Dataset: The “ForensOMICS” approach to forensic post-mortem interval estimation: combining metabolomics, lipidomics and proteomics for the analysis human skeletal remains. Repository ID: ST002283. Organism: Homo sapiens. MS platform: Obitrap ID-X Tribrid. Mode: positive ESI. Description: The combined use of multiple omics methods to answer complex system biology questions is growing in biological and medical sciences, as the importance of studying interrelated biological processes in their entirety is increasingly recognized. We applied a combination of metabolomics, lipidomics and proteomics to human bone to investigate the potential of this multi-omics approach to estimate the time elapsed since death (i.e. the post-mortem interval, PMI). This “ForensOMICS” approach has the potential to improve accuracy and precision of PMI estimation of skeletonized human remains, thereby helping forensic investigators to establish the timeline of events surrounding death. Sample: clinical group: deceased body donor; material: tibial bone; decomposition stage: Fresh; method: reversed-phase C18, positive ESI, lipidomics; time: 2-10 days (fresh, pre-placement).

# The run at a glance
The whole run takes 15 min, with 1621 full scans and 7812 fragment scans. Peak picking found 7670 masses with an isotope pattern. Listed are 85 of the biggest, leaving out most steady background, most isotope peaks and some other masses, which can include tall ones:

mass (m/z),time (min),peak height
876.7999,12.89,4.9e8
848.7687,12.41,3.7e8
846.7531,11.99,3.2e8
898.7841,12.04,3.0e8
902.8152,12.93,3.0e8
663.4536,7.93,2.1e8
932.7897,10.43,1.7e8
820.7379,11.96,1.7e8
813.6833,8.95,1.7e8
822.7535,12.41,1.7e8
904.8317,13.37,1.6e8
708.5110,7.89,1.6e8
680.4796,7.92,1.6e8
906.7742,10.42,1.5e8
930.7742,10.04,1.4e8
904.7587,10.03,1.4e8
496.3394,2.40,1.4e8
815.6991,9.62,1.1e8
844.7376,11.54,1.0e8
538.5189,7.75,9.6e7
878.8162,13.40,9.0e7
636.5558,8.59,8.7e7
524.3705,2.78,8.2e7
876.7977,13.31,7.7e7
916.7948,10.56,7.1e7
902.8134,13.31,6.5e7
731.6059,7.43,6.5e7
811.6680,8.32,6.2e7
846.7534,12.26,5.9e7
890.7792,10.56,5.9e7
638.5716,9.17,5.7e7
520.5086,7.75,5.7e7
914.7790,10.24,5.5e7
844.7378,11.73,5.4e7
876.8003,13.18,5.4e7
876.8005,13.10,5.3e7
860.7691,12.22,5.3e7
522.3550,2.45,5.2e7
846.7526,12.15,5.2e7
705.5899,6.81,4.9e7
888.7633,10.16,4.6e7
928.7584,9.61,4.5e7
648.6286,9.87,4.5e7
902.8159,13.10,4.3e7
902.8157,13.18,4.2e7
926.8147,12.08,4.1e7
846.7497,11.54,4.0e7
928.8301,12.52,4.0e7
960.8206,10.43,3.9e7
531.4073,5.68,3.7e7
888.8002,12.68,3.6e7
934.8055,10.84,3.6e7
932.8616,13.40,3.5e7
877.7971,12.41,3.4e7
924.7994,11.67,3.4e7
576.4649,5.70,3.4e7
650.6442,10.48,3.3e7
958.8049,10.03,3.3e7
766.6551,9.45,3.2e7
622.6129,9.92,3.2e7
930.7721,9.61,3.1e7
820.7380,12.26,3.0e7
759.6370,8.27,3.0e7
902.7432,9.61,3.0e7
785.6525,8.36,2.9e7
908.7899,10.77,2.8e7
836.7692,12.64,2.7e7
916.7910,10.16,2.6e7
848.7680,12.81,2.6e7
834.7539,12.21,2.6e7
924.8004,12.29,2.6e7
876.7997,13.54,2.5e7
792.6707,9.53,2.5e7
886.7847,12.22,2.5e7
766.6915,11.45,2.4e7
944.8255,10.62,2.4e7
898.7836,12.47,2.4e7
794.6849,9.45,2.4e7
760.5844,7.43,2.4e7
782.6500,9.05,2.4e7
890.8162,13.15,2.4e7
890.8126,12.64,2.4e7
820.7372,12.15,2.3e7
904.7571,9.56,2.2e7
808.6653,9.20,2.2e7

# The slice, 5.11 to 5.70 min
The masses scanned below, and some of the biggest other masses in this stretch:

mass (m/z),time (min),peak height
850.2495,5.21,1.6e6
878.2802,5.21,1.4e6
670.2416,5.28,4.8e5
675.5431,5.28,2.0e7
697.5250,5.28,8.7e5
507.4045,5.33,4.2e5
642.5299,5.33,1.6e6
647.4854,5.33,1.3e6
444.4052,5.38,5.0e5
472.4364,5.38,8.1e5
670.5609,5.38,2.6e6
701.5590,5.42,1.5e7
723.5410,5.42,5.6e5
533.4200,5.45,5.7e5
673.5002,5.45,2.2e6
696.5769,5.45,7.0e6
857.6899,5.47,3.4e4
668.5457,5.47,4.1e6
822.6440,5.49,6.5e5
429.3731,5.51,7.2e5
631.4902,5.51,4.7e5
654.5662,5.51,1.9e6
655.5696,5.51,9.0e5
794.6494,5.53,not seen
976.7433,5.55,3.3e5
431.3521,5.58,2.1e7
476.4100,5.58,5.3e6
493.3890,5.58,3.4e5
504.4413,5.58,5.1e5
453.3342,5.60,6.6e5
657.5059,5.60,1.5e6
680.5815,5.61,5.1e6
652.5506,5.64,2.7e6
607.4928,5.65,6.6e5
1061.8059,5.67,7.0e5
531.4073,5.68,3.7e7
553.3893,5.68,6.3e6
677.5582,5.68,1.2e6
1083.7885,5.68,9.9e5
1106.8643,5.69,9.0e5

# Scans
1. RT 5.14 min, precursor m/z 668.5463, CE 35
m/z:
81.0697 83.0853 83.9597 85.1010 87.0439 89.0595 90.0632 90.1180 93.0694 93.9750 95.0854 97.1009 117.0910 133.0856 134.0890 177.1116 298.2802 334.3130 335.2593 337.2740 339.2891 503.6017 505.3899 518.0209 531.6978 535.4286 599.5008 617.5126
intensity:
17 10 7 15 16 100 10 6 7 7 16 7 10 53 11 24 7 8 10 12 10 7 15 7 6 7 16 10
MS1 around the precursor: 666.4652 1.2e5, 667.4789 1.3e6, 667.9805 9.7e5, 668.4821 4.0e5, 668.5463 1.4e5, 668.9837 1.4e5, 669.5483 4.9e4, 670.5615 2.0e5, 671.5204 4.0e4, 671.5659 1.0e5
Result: Likely formula C39H70O7 ([M+NH4]+, ion C39H74NO7+). The spectrum may be mixed.
Annotated peaks:
  81.0697: C6H9+
  83.0853: C6H11+
  85.1010: C6H13+
  87.0439: C4H7O2+
  93.0694: C7H9+
  95.0854: C7H11+
  97.1009: C7H13+
  117.0910: C6H13O2+
  337.2740: C21H37O3+
  339.2891: C21H39O3+

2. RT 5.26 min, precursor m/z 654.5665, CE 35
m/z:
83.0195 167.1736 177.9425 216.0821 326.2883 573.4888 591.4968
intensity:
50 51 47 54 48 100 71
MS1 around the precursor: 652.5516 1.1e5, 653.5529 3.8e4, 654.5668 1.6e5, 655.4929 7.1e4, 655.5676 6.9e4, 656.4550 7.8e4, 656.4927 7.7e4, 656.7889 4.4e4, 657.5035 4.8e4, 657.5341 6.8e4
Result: Best ion formula, uncertain: C39H76NO6+.

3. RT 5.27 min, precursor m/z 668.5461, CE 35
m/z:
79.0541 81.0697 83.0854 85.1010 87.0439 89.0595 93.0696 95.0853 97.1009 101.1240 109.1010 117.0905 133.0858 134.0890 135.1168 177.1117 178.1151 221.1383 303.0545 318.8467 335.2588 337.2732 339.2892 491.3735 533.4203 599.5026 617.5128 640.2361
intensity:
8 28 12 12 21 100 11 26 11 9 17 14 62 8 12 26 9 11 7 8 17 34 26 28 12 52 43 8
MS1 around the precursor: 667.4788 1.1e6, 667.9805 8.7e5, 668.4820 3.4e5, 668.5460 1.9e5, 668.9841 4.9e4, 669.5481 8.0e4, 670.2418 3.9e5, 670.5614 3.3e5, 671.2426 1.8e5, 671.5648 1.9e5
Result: Likely formula C39H70O7 ([M+NH4]+, ion C39H74NO7+). The spectrum may be mixed.
Annotated peaks:
  79.0541: C6H7+
  81.0697: C6H9+
  83.0854: C6H11+
  85.1010: C6H13+
  87.0439: C4H7O2+
  93.0696: C7H9+
  95.0853: C7H11+
  97.1009: C7H13+
  109.1010: C8H13+
  117.0905: C6H13O2+
  135.1168: C10H15+
  335.2588: C24H33N+•
  337.2732: C21H37O3+
  339.2892: C21H39O3+

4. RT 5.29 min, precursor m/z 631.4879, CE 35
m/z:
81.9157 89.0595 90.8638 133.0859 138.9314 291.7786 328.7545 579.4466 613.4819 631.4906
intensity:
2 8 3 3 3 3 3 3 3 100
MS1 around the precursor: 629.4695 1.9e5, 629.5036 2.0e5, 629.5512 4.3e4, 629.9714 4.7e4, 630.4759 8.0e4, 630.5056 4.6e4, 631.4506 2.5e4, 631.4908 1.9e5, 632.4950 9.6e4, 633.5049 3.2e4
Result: Ion formula C37H68NaO6+; adduct and structure open. This scan alone may not settle the call.

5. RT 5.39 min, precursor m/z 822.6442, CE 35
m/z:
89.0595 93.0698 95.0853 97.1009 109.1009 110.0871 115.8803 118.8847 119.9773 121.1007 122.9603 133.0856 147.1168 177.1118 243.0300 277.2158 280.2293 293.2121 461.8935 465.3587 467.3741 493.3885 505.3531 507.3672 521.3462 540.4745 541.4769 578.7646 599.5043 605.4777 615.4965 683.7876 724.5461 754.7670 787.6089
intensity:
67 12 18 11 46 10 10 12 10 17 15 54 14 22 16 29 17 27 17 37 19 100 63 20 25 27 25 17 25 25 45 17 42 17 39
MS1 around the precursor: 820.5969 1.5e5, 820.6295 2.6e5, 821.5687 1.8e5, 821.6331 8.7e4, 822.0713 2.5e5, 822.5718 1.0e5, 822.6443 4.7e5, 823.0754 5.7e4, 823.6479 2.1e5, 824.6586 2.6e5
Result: By mass alone: 147.1168 C11H15+, 133.0856 C6H13O3+, 121.1007 C9H13+, 109.1009 C8H13+, 97.1009 C7H13+, 95.0853 C7H11+, 93.0698 C7H9+, 89.0595 C4H9O2+.

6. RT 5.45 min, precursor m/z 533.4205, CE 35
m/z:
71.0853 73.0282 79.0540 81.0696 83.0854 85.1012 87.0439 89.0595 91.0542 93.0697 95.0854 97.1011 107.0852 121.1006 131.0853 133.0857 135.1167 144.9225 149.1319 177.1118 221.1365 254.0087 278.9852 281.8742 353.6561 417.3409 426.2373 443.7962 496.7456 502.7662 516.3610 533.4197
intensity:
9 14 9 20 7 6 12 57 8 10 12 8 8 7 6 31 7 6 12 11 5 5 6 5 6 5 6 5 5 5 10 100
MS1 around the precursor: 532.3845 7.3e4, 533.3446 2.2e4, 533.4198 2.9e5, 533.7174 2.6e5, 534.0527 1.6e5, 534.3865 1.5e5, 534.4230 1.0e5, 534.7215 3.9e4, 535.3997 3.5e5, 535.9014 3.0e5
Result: By mass alone: 149.1319 C11H17+, 135.1167 C10H15+, 133.0857 C6H13O3+, 131.0853 C10H11+, 121.1006 C9H13+, 107.0852 C8H11+, 97.1011 C7H13+, 95.0854 C7H11+, 93.0697 C7H9+, 91.0542 C7H7+, 89.0595 C4H9O2+, 87.0439 C4H7O2+, 85.1012 C6H13+, 83.0854 C6H11+, 81.0696 C6H9+, 79.0540 C6H7+, 73.0282 C3H5O2+, 71.0853 C5H11+. The spectrum may be mixed.

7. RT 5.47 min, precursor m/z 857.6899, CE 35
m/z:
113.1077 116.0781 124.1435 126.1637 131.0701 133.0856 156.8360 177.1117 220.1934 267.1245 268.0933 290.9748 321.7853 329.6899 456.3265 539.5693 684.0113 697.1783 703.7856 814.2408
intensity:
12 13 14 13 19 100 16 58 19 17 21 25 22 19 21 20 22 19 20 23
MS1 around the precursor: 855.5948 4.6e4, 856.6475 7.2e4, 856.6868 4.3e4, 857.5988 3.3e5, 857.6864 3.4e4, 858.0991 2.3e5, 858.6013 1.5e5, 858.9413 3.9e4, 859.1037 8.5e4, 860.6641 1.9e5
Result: By mass alone: 133.0856 C6H13O3+, 131.0701 C6H11O3+. The spectrum may be mixed.

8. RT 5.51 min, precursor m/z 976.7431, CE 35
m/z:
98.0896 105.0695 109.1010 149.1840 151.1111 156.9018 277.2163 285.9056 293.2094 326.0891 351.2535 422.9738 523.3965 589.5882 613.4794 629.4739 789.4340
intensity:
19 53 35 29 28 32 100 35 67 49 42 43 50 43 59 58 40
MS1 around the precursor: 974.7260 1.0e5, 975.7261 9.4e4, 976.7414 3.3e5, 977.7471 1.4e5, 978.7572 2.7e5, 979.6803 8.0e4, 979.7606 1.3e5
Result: By mass alone: 151.1111 C10H15O+, 109.1010 C8H13+, 105.0695 C8H9+.

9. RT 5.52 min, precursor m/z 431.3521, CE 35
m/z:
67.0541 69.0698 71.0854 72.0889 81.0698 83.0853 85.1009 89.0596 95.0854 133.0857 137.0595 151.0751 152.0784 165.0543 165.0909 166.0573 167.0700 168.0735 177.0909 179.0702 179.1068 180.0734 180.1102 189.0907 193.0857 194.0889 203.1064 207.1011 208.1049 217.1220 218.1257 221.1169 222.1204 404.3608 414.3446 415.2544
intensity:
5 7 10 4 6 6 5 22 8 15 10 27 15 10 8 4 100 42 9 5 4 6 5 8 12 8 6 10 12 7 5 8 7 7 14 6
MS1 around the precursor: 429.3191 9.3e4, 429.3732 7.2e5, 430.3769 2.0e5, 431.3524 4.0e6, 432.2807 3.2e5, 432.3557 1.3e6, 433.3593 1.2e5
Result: Best ion formula, uncertain: C28H47O3+.
Annotated peaks:
  67.0541: C5H7+
  69.0698: C5H9+
  71.0854: C5H11+
  81.0698: C6H9+
  83.0853: C6H11+
  85.1009: C6H13+
  95.0854: C7H11+
  137.0595: C8H9O2+
  151.0751: C9H11O2+
  165.0543: C9H9O3+
  165.0909: C10H13O2+
  167.0700: C9H11O3+
  177.0909: C11H13O2+
  179.0702: C10H11O3+
  179.1068: C11H15O2+
  189.0907: C12H13O2+
  193.0857: C11H13O3+
  203.1064: C13H15O2+
  207.1011: C12H15O3+
  217.1220: C14H17O2+
  221.1169: C13H17O3+
Ranked candidates for C28H46O3 [M+H]+:
  CC1=C(C)C2=C(CCC(C)(CCCC(C)CCCC(C)CCCC(C)C)O2)C(=O)C1=O, p=0.11
  CC(=CCC1=C(O)C(C)=C(C)C(=O)C1=O)CCCC(C)CCCC(C)CCCC(C)C, p=0.06
  Cc1c(O)cc2c(c1C)OC(C)(CCCC(C)CCCC(C)CCCC(C)C)CC2=O, p=0.05
  Cc1c(O)cc2c(c1C=O)OC(C)(CCCC(C)CCCC(C)CCCC(C)C)CC2, p=0.03
  none of these, p=0.75

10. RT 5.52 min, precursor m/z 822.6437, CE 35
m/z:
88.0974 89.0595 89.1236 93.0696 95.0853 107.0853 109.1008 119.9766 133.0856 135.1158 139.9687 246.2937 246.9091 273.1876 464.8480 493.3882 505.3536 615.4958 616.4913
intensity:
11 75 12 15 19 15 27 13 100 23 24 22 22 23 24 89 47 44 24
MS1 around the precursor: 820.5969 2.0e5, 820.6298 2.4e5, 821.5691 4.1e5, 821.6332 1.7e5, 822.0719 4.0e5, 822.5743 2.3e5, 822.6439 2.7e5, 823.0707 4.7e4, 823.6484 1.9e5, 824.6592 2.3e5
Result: By mass alone: 133.0856 C6H13O3+, 109.1008 C8H13+, 107.0853 C8H11+, 95.0853 C7H11+, 93.0696 C7H9+, 89.0595 C4H9O2+. The spectrum may be mixed.

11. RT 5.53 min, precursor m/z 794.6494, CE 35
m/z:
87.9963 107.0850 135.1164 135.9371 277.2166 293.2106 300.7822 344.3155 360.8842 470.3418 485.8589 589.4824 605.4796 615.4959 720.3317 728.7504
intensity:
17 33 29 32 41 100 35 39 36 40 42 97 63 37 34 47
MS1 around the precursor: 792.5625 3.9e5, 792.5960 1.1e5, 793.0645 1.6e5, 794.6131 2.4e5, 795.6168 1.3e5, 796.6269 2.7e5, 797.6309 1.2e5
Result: Best ion formula, uncertain: C47H88NO8+.

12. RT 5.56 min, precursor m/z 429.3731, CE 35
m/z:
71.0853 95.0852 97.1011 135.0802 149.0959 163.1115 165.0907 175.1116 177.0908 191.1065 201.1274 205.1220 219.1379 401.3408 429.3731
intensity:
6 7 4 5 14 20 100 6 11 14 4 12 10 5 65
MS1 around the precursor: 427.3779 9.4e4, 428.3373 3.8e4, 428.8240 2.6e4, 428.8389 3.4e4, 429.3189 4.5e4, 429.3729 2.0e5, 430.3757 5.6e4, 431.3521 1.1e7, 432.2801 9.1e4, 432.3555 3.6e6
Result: Ion formula C29H49O2+; adduct and structure open. Likely class: Prenol lipids.
Annotated peaks:
  71.0853: C5H11+
  95.0852: C7H11+
  97.1011: C7H13+
  135.0802: C9H11O+
  149.0959: C10H13O+
  163.1115: C11H15O+
  165.0907: C10H13O2+
  175.1116: C12H15O+
  177.0908: C11H13O2+
  191.1065: C12H15O2+
  201.1274: C14H17O+
  205.1220: C13H17O2+
  219.1379: C14H19O2+
  401.3408: C27H45O2+ (loss of C2H4)
  429.3731: precursor

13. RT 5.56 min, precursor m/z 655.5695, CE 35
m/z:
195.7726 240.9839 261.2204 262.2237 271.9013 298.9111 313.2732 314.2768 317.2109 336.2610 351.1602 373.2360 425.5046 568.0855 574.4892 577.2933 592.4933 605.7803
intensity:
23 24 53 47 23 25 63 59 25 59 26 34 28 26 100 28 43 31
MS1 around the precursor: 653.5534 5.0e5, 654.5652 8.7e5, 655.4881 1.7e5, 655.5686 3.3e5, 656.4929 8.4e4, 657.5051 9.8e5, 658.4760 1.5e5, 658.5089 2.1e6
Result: Best ion formula, uncertain: C39H76NO6+. The selected precursor is its M+1 isotope peak.

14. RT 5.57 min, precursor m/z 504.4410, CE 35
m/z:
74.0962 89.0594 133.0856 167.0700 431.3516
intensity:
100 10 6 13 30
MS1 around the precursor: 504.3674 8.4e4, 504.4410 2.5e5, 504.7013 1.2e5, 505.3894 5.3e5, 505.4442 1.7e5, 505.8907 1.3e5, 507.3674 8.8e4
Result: Level 4: C32H58NO3+.
Annotated peaks:
  74.0962: C4H12N+
  167.0700: C9H11O3+
  431.3516: C28H47O3+ (loss of C4H11N)

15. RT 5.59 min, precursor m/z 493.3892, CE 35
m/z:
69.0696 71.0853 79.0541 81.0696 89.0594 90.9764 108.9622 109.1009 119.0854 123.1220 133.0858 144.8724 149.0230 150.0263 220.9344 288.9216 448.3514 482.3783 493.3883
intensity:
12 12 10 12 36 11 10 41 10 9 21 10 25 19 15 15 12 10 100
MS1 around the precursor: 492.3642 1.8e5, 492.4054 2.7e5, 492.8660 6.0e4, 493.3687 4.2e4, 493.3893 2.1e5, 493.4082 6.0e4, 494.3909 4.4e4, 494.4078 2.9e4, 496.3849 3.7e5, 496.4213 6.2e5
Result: Best ion formula, uncertain: C30H53O5+. Possibly formed in the source.
Annotated peaks:
  69.0696: C5H9+
  71.0853: C5H11+
  79.0541: C6H7+
  81.0696: C6H9+
  109.1009: C8H13+
  119.0854: C9H11+
  149.0230: C8H5O3+
  493.3883: precursor

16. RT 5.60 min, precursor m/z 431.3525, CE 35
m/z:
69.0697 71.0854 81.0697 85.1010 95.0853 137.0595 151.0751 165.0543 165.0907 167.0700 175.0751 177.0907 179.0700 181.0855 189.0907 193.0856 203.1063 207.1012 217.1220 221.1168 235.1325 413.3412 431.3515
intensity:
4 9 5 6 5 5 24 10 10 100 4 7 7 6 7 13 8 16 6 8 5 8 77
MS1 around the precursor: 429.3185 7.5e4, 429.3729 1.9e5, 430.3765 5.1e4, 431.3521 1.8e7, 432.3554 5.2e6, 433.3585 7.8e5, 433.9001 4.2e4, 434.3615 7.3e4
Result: Ion formula C28H47O3+; adduct and structure open. Likely class: Prenol lipids.
Annotated peaks:
  69.0697: C5H9+
  71.0854: C5H11+
  81.0697: C6H9+
  85.1010: C6H13+
  95.0853: C7H11+
  137.0595: C8H9O2+
  151.0751: C9H11O2+
  165.0543: C9H9O3+
  165.0907: C10H13O2+
  167.0700: C9H11O3+
  175.0751: C11H11O2+
  177.0907: C11H13O2+
  179.0700: C10H11O3+
  181.0855: C10H13O3+
  189.0907: C12H13O2+
  193.0856: C11H13O3+
  203.1063: C13H15O2+
  207.1012: C12H15O3+
  217.1220: C14H17O2+
  221.1168: C13H17O3+
  235.1325: C14H19O3+
  413.3412: C28H45O2+ (loss of H2O)
  431.3515: precursor

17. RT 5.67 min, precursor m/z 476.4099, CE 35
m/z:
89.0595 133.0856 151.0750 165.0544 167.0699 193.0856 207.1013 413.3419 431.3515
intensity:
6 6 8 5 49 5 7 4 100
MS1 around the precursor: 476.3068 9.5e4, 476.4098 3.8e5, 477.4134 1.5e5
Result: Best ion formula, uncertain: C30H54NO3+. The call may need more than this one scan.
Annotated peaks:
  151.0750: C9H11O2+
  165.0544: C9H9O3+
  167.0699: C9H11O3+
  193.0856: C11H13O3+
  207.1013: C12H15O3+
  413.3419: C28H45O2+
  431.3515: C28H47O3+ (loss of C2H7N)

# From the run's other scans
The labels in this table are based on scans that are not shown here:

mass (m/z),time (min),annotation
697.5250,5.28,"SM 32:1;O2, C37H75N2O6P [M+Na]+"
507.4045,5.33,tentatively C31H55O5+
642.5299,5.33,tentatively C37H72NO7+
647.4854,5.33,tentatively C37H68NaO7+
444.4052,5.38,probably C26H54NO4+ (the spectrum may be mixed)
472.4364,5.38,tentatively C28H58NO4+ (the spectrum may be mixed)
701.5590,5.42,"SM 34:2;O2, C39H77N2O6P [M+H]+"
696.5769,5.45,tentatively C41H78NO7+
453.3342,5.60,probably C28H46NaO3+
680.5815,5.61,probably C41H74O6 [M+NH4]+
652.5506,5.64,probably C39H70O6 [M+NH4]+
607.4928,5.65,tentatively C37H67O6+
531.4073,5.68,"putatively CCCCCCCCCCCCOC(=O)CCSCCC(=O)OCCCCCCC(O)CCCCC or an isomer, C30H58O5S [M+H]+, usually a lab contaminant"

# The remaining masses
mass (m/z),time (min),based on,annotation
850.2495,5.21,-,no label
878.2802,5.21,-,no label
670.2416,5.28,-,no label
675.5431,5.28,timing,probably [M+H]+ of the molecule that gives 697.5250 (SM 32:1;O2)
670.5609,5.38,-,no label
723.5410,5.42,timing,probably [M+Na]+ of the molecule that gives 701.5590 (SM 34:2;O2)
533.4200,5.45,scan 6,no label
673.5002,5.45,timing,probably [M+Na]+ of the molecule that gives 668.5457 (C39H70O7)
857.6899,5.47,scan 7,no label
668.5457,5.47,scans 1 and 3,probably C39H70O7 [M+NH4]+ (the spectrum may be mixed)
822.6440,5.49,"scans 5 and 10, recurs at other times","no label (perhaps background, or a peak's tail)"
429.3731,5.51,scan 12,C29H49O2+
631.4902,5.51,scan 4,probably C37H68NaO6+
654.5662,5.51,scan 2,tentatively C39H76NO6+
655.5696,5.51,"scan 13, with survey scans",probably an isotope peak of 654.5662
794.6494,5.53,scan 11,"tentatively C47H88NO8+ (not in the survey scan, so doubtful)"
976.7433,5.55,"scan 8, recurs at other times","no label (perhaps background, or a peak's tail)"
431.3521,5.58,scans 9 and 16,tentatively C28H47O3+
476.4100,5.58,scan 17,tentatively C30H54NO3+
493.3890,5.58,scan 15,tentatively C30H53O5+
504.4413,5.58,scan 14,C32H58NO3+
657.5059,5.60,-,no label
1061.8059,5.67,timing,"probably [2M+H]+ of the molecule that gives 531.4073 (putatively CCCCCCCCCCCCOC(=O)CCSCCC(=O)OCCCCCCC(O)CCCCC or an isomer), usually a lab contaminant"
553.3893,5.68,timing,"probably [M+Na]+ of the molecule that gives 531.4073 (putatively CCCCCCCCCCCCOC(=O)CCSCCC(=O)OCCCCCCC(O)CCCCC or an isomer), usually a lab contaminant"
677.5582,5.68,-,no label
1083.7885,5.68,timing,"probably [2M+Na]+ of the molecule that gives 531.4073 (putatively CCCCCCCCCCCCOC(=O)CCSCCC(=O)OCCCCCCC(O)CCCCC or an isomer), usually a lab contaminant"
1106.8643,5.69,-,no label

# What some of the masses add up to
- At 5.28 min, 2 masses probably come from one molecule, SM 32:1;O2 (C37H75N2O6P): 697.5250 [M+Na]+ and 675.5431 [M+H]+.
- At 5.42 min, 2 masses probably come from one molecule, SM 34:2;O2 (C39H77N2O6P): 701.5590 [M+H]+ and 723.5410 [M+Na]+.
- At 5.47 min, 2 masses probably come from one molecule, C39H70O7: 668.5457 [M+NH4]+ and 673.5002 [M+Na]+.
- At 5.68 min, 4 masses probably come from one molecule, putatively CCCCCCCCCCCCOC(=O)CCSCCC(=O)OCCCCCCC(O)CCCCC or an isomer (C30H58O5S), usually a lab contaminant: 531.4073 [M+H]+, 553.3893 [M+Na]+, 1061.8059 [2M+H]+ and 1083.7885 [2M+Na]+.